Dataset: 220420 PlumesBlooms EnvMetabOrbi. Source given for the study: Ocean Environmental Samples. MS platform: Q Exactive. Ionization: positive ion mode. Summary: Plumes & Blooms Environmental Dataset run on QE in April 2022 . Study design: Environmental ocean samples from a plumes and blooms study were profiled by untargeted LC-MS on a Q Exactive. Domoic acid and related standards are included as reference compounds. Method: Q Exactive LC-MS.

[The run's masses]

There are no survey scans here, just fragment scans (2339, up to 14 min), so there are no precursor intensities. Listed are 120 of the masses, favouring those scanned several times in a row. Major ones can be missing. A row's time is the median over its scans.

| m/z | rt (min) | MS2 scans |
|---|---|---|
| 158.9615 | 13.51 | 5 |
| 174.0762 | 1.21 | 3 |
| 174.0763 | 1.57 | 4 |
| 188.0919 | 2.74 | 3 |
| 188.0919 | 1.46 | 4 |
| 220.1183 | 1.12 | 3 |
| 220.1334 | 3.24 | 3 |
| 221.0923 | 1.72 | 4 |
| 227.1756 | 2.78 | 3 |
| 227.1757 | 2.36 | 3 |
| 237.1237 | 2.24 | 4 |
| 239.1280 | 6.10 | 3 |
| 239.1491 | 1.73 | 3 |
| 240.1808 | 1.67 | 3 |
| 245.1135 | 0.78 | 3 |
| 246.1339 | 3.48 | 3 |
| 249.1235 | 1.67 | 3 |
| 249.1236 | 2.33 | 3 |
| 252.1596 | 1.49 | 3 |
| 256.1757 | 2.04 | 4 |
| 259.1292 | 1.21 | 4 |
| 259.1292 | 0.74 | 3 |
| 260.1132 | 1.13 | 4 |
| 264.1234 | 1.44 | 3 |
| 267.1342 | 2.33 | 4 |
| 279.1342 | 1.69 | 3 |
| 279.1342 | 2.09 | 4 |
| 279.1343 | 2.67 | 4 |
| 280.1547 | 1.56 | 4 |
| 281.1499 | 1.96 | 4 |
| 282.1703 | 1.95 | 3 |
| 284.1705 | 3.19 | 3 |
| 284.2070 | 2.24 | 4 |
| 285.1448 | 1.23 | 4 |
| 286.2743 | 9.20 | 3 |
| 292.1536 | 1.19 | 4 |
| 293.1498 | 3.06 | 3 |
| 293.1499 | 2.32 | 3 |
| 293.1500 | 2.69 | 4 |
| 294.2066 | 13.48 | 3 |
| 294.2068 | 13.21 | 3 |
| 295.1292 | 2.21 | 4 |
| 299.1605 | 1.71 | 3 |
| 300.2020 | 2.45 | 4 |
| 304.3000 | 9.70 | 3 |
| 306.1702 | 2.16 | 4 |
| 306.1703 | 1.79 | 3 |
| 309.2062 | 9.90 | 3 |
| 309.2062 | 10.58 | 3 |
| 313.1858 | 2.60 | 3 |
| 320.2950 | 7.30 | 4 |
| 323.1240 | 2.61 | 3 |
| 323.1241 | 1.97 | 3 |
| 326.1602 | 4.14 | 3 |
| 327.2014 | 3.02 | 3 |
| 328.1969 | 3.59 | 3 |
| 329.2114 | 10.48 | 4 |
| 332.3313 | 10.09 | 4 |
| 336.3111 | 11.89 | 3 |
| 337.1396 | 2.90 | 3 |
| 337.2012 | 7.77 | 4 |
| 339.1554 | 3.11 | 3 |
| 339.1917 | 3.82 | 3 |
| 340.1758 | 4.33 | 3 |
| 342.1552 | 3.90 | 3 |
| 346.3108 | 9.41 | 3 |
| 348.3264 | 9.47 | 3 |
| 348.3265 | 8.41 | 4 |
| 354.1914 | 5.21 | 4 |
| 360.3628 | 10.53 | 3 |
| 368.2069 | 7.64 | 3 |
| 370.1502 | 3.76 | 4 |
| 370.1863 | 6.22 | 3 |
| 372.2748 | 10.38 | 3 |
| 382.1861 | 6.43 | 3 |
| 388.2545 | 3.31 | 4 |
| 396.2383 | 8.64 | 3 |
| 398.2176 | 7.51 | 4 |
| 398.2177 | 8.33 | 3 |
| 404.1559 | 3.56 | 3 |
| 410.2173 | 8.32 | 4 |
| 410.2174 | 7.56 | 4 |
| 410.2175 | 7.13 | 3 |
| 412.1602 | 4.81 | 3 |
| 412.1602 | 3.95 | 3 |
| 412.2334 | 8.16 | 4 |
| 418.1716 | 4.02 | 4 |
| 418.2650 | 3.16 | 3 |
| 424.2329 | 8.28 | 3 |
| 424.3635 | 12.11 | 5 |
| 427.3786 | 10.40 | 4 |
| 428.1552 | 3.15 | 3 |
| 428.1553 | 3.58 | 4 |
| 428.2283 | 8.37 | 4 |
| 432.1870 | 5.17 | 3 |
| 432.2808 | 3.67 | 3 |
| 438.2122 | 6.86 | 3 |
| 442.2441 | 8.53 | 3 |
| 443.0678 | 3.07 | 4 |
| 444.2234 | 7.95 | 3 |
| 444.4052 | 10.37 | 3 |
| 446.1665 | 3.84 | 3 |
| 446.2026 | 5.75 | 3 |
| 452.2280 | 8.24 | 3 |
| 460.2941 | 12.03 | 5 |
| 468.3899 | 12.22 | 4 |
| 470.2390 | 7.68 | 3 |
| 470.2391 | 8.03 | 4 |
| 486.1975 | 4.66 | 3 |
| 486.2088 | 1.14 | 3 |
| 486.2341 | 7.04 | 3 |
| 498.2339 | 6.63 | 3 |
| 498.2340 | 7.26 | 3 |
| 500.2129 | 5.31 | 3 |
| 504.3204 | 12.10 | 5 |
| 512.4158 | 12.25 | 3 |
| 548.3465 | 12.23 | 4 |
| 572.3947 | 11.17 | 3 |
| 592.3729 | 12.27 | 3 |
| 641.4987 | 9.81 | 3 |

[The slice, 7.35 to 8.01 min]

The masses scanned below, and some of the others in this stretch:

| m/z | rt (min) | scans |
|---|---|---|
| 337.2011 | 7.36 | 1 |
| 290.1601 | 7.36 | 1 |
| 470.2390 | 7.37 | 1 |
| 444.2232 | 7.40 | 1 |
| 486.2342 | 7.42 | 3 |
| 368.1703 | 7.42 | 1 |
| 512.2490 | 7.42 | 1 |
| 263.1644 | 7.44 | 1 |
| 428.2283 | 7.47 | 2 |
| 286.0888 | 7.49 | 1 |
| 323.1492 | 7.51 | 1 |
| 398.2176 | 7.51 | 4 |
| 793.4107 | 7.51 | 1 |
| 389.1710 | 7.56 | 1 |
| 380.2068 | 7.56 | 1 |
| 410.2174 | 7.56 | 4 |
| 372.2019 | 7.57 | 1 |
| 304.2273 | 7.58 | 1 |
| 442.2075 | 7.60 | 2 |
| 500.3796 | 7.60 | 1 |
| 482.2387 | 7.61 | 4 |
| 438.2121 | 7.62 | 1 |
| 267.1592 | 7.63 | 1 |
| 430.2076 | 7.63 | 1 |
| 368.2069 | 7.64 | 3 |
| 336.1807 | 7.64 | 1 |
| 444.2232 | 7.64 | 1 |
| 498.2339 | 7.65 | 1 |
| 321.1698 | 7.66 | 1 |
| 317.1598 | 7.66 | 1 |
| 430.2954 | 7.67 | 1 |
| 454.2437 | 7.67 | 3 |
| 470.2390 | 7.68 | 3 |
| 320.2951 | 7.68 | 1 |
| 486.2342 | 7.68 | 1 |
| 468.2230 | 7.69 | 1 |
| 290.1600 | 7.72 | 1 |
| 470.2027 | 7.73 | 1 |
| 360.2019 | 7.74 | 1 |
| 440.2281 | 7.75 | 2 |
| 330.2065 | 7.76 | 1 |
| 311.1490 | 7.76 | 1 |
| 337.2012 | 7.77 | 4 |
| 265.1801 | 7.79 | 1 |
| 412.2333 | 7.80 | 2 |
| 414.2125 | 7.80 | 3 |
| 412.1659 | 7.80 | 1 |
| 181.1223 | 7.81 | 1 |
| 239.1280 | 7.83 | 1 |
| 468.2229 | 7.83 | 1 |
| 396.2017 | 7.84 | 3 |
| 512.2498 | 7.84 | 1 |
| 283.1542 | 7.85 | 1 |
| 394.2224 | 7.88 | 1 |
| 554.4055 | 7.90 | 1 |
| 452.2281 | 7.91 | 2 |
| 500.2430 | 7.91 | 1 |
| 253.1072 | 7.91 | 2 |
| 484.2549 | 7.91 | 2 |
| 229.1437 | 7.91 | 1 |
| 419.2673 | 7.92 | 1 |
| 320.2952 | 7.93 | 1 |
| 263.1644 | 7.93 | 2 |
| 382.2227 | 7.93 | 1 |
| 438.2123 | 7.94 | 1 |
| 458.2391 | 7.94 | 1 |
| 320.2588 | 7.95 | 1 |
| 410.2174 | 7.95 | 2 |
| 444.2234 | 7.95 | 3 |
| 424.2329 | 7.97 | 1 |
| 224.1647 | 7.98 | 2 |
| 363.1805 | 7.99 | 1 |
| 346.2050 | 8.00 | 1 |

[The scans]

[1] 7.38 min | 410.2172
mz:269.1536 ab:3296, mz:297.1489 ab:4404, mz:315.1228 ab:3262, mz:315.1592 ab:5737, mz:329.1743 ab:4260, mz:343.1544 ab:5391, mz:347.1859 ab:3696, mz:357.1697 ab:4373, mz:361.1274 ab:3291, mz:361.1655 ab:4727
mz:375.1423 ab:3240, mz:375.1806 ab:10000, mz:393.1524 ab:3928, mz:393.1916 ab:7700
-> C21H32NO7+; most likely C21H28O7 as [M+NH4]+. No structure assigned. Confidence 0.98.

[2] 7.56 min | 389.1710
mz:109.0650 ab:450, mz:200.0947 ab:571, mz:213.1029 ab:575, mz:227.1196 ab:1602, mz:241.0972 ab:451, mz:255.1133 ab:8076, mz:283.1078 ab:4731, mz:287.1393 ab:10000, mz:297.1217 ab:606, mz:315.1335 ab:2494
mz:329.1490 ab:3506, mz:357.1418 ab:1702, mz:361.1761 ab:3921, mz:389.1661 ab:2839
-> C20H25N2O6+; most likely C20H24N2O6 as [M+H]+. No structure assigned. Confidence 0.90.

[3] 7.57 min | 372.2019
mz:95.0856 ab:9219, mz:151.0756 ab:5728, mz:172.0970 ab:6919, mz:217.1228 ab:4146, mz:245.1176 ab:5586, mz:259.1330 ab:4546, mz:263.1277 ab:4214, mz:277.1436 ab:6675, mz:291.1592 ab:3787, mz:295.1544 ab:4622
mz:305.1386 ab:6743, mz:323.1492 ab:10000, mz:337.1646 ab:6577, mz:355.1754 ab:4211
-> Composition C18H30NO7+; not identified further. Confidence 1.00. Likely class: Prenol lipids.

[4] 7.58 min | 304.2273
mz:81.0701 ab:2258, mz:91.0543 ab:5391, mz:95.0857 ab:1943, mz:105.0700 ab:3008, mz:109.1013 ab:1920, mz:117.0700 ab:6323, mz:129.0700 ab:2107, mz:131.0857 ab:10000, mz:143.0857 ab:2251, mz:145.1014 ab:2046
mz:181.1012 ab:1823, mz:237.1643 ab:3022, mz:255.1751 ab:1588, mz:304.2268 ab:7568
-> Composition C19H30NO2+; not identified further. Confidence 1.00.

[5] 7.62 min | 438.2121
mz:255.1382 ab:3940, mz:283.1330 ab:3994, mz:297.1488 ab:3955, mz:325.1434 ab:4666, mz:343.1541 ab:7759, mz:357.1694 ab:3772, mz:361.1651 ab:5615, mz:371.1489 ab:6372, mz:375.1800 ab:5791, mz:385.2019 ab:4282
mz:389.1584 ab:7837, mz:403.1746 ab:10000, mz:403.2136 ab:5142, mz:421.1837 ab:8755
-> C22H32NO8+; most likely C22H28O8 as [M+NH4]+. No structure assigned. Confidence 0.95. Likely class: Prenol lipids.

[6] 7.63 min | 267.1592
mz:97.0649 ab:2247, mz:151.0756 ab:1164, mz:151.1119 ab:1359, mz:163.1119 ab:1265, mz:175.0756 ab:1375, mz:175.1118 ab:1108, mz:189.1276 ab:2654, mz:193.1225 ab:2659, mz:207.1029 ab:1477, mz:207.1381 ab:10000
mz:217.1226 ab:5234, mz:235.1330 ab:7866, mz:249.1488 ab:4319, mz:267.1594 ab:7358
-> Composition C15H23O4+; not identified further. Confidence 1.00.

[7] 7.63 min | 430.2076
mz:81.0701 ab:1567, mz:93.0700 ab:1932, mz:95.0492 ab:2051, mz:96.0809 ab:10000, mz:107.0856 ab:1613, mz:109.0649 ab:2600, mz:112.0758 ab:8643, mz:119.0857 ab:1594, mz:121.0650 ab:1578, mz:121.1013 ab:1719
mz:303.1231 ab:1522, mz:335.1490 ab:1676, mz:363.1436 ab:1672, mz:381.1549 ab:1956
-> Composition C20H32NO9+; not identified further. Another ion of the same compound would help confirm this. Confidence 0.94.

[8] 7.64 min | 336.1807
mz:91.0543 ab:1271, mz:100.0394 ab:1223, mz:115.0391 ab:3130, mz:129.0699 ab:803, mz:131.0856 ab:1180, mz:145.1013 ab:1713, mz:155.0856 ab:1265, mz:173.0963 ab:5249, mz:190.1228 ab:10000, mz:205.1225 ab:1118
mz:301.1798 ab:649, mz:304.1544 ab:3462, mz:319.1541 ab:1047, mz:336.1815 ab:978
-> Composition C18H26NO5+; not identified further. Confidence 1.00.

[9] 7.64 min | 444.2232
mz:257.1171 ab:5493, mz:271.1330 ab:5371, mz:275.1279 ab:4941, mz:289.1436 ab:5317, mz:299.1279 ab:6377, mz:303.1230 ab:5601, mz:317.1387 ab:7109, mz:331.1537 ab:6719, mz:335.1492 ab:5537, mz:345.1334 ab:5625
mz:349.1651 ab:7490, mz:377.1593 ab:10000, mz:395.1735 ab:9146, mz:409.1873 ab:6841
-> C21H34NO9+; most likely C21H30O9 as [M+NH4]+. No structure assigned. Confidence 0.97.

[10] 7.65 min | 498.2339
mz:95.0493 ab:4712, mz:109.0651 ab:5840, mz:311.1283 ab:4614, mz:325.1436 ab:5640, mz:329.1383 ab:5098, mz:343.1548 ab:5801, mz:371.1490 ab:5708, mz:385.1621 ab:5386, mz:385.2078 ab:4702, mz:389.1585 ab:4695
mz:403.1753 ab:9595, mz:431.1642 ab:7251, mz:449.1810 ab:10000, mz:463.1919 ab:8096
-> C24H36NO10+; most likely C24H32O10 as [M+NH4]+. No structure assigned. Confidence 0.94.

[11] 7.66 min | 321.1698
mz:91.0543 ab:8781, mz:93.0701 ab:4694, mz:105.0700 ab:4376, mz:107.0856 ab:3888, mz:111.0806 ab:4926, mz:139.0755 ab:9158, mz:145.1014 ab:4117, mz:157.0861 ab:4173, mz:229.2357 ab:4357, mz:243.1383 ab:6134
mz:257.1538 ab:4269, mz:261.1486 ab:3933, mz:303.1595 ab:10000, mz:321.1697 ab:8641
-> Composition C18H25O5+; not identified further. Confidence 1.00.

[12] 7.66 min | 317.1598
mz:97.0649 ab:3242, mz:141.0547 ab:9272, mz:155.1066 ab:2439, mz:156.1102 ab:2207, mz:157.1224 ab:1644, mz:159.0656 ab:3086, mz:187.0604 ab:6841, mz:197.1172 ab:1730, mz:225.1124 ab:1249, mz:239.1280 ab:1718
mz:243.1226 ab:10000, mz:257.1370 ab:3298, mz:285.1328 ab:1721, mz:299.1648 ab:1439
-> C15H25O7+; most likely C15H24O7 as [M+H]+. No structure assigned. Confidence 0.86.

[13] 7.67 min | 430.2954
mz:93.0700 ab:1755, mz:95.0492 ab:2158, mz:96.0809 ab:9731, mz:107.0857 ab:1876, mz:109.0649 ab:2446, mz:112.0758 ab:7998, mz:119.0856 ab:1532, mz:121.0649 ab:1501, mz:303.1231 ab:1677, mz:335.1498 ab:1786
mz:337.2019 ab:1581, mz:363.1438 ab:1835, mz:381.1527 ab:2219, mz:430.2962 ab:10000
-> Composition C26H40NO4+; not identified further. Confidence 0.98.

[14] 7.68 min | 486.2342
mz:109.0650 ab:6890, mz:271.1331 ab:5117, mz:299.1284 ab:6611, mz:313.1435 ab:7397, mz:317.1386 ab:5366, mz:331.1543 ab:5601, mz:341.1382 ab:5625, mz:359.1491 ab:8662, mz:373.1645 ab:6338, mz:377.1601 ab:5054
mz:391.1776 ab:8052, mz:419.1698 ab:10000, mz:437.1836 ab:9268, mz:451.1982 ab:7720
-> C23H36NO10+; most likely C23H32O10 as [M+NH4]+. No structure assigned. Confidence 0.97.

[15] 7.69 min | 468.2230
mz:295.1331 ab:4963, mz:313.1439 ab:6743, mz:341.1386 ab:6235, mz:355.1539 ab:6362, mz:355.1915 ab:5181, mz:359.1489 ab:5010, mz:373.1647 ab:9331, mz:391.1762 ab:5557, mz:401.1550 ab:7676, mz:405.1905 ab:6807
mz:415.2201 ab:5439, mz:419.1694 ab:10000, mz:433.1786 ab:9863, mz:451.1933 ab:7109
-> Composition C23H34NO9+; not identified further. Confidence 1.00.

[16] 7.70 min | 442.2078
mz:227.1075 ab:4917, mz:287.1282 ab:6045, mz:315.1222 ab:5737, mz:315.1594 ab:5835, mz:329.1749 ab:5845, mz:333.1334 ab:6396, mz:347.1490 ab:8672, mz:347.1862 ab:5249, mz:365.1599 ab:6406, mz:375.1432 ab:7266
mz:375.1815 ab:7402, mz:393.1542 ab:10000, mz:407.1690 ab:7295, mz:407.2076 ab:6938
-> C21H32NO9+; most likely C21H28O9 as [M+NH4]+. No structure assigned. Confidence 0.96.

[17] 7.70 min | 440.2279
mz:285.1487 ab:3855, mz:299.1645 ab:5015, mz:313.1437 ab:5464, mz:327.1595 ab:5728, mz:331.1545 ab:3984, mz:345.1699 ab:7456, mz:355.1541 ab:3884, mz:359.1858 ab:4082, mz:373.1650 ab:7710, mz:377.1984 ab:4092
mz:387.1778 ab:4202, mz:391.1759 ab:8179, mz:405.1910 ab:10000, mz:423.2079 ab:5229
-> C22H34NO8+; most likely C22H30O8 as [M+NH4]+. No structure assigned. Confidence 0.96.

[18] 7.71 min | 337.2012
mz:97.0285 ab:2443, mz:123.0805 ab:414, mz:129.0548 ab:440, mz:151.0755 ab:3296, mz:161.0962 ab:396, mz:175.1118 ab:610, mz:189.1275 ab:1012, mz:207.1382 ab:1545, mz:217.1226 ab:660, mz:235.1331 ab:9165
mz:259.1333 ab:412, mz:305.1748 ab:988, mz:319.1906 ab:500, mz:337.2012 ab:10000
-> Composition C19H29O5+; not identified further. Confidence 1.00.

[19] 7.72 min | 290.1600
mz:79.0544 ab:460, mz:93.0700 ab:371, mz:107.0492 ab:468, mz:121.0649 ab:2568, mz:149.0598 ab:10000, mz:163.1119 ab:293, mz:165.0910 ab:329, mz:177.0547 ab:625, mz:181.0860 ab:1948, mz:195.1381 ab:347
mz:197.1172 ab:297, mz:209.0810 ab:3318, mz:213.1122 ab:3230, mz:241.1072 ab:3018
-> C13H24NO6+; most likely C13H20O6 as [M+NH4]+. No structure assigned. Confidence 0.95.
Structure candidates for C13H20O6 [M+NH4]+, most likely first:
  trimethyl hept-4-ene-1,1,7-tricarboxylate, COC(=O)CCC=CCCC(C(=O)OC)C(=O)OC (0.11)
  C=C(C(=O)OC)C(CCCCC(=O)OC)C(=O)OC (in silico) (0.03)
  other (0.86)

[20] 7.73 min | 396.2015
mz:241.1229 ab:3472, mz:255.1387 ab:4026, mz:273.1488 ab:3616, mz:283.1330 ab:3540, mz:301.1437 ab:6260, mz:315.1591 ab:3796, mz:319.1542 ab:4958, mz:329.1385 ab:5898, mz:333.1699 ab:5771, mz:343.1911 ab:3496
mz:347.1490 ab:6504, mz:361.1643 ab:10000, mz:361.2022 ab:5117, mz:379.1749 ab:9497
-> C20H30NO7+; most likely C20H26O7 as [M+NH4]+. No structure assigned. Confidence 0.96.

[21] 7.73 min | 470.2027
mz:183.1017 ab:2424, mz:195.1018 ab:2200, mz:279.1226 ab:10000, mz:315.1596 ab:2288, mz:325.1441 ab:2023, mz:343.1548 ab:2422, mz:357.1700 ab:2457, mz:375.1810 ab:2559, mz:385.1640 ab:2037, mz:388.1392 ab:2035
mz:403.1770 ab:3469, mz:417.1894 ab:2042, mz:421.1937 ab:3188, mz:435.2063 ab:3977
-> Composition C22H32NO10+; not identified further. Confidence 0.97.

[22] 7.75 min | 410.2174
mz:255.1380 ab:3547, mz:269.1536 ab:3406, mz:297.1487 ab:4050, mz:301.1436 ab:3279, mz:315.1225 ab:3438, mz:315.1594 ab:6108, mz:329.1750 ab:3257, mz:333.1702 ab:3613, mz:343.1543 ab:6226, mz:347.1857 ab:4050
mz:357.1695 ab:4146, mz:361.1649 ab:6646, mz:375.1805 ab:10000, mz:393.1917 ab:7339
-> C21H32NO7+; most likely C21H28O7 as [M+NH4]+. No structure assigned. Confidence 0.99.

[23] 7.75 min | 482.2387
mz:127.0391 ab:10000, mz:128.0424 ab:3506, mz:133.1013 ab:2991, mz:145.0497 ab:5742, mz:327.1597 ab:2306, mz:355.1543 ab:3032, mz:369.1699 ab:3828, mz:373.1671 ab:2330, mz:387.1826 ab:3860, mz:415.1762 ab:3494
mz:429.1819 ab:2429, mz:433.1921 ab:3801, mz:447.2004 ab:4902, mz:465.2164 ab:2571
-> C24H36NO9+; most likely C24H32O9 as [M+NH4]+. No structure assigned. Confidence 0.94.

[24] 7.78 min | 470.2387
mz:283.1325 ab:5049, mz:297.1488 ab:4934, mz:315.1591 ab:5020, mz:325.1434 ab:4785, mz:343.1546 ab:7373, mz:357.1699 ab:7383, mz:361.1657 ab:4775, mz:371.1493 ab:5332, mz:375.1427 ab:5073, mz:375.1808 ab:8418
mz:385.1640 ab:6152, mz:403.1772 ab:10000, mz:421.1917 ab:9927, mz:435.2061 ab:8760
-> Composition C23H36NO9+; not identified further. Confidence 1.00.

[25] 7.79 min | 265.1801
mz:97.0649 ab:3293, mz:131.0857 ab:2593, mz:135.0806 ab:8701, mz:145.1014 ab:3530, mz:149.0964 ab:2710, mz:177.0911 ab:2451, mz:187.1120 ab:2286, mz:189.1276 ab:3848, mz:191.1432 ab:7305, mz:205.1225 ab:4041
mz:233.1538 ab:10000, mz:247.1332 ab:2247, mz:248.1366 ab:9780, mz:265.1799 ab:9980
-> C16H25O3+; most likely C16H24O3 as [M+H]+. No structure assigned. Confidence 0.73.

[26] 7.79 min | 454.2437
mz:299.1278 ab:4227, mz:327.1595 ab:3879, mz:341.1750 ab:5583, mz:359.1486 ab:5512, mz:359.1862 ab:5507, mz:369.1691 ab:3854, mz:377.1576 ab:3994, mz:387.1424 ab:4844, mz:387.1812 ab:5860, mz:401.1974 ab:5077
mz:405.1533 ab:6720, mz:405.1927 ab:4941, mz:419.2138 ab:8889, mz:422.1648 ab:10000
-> C23H36NO8+; most likely C23H32O8 as [M+NH4]+. No structure assigned. Confidence 0.96.

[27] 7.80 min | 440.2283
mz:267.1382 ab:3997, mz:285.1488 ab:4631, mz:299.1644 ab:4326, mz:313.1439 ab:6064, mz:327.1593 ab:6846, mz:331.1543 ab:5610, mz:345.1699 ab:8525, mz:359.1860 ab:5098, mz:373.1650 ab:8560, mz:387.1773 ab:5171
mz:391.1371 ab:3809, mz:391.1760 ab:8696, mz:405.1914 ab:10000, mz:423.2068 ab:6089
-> C22H34NO8+; most likely C22H30O8 as [M+NH4]+. No structure assigned. Confidence 0.96.

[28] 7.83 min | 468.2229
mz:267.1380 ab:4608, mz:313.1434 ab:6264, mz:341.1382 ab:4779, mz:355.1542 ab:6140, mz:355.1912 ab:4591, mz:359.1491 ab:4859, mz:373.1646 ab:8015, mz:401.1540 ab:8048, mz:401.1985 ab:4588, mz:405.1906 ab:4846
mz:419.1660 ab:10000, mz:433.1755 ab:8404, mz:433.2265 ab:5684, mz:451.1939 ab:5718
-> Composition C23H34NO9+; not identified further. Confidence 1.00.

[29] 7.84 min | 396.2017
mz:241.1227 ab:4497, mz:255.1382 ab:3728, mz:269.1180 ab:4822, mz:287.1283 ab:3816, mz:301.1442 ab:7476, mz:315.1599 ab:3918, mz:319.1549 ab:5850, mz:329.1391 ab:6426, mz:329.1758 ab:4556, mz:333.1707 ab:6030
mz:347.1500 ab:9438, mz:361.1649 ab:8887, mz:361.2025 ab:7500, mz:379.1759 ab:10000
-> C20H30NO7+; most likely C20H26O7 as [M+NH4]+. No structure assigned. Confidence 0.96.

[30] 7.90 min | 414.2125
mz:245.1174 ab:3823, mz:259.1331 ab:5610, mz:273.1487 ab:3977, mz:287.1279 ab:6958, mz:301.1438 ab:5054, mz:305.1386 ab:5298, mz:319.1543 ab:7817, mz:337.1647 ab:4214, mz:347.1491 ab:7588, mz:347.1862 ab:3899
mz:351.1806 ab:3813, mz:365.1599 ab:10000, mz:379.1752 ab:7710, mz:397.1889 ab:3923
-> C20H32NO8+; most likely C20H28O8 as [M+NH4]+. No structure assigned. Confidence 0.99.

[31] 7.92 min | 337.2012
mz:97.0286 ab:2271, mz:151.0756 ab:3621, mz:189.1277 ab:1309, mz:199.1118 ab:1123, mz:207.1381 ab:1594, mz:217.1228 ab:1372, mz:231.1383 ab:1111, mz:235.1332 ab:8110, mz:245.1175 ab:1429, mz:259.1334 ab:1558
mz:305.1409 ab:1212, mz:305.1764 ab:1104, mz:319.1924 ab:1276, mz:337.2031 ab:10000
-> Composition C19H29O5+; not identified further. Confidence 0.99.

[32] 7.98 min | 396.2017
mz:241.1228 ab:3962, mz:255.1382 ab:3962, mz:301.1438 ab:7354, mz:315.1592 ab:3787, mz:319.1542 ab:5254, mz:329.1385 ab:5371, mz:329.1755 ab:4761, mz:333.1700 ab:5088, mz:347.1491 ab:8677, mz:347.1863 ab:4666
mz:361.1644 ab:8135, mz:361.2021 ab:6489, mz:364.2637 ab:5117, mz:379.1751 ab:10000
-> C20H30NO7+; most likely C20H26O7 as [M+NH4]+. No structure assigned. Confidence 0.95.

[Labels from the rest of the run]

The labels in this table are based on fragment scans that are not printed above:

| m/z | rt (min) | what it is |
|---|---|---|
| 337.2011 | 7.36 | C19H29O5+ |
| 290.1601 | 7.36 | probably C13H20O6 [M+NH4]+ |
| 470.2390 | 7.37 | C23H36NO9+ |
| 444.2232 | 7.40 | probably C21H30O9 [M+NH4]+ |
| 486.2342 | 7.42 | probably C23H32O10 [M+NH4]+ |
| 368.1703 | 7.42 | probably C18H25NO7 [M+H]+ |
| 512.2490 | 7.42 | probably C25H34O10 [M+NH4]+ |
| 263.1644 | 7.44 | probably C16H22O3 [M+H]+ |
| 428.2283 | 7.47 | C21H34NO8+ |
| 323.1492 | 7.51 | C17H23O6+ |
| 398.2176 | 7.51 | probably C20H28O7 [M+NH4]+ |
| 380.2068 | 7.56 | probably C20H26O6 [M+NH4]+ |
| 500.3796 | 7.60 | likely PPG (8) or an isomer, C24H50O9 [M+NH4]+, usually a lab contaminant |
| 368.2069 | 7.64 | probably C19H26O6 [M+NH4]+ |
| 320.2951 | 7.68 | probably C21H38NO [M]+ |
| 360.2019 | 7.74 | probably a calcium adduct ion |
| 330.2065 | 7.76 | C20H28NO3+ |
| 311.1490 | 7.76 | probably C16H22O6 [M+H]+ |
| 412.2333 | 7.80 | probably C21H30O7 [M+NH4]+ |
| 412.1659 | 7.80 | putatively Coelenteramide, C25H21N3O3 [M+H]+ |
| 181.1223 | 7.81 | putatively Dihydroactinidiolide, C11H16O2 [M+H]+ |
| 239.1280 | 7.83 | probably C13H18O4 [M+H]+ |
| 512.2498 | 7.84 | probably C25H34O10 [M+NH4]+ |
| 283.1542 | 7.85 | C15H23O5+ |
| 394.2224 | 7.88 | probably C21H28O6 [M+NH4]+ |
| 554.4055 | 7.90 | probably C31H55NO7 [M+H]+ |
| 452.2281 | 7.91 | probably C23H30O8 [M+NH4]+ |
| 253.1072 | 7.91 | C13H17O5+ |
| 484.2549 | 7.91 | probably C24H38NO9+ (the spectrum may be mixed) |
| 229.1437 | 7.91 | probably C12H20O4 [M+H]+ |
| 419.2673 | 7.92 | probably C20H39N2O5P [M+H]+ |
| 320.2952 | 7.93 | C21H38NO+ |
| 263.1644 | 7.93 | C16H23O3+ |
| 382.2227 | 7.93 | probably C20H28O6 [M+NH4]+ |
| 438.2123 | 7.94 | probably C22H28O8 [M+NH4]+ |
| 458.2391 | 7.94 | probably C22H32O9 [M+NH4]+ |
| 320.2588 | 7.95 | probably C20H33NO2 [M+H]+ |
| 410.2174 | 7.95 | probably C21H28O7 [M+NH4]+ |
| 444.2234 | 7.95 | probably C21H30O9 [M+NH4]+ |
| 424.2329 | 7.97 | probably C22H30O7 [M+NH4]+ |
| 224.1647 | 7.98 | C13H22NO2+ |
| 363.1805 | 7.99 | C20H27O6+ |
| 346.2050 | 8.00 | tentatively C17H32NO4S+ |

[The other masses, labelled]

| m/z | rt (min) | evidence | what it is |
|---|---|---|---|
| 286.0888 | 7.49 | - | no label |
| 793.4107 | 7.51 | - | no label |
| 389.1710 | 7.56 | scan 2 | probably C20H24N2O6 [M+H]+ |
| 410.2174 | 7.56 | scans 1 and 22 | probably C21H28O7 [M+NH4]+ |
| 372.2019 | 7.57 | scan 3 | C18H30NO7+ |
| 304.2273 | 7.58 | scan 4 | C19H30NO2+ |
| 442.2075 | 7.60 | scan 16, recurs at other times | probably C21H28O9 [M+NH4]+ (perhaps background, or a peak's tail) |
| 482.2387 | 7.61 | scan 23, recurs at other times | probably C24H32O9 [M+NH4]+ (perhaps background, or a peak's tail) |
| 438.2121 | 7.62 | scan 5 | probably C22H28O8 [M+NH4]+ |
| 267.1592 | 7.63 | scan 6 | C15H23O4+ |
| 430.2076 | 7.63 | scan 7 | probably C20H32NO9+ |
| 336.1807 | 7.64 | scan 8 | C18H26NO5+ |
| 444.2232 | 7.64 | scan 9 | probably C21H30O9 [M+NH4]+ |
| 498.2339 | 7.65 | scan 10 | probably C24H32O10 [M+NH4]+ |
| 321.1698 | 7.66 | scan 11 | C18H25O5+ |
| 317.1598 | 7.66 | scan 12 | probably C15H24O7 [M+H]+ |
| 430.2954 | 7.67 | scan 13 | C26H40NO4+ |
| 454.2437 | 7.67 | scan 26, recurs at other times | probably C23H32O8 [M+NH4]+ (perhaps background, or a peak's tail) |
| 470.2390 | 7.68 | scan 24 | C23H36NO9+ |
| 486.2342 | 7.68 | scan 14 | probably C23H32O10 [M+NH4]+ |
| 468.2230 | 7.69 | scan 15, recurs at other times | C23H34NO9+ (perhaps background, or a peak's tail) |
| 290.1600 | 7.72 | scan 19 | probably C13H20O6 [M+NH4]+ |
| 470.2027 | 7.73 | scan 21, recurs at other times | C22H32NO10+ (perhaps background, or a peak's tail) |
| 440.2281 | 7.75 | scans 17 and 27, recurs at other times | probably C22H30O8 [M+NH4]+ (perhaps background, or a peak's tail) |
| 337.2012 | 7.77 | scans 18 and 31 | C19H29O5+ |
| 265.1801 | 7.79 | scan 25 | probably C16H24O3 [M+H]+ |
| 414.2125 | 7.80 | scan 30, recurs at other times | probably C20H28O8 [M+NH4]+ (perhaps background, or a peak's tail) |
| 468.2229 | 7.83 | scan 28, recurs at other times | C23H34NO9+ (perhaps background, or a peak's tail) |
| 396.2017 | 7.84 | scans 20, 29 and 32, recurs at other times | probably C20H26O7 [M+NH4]+ (perhaps background, or a peak's tail) |
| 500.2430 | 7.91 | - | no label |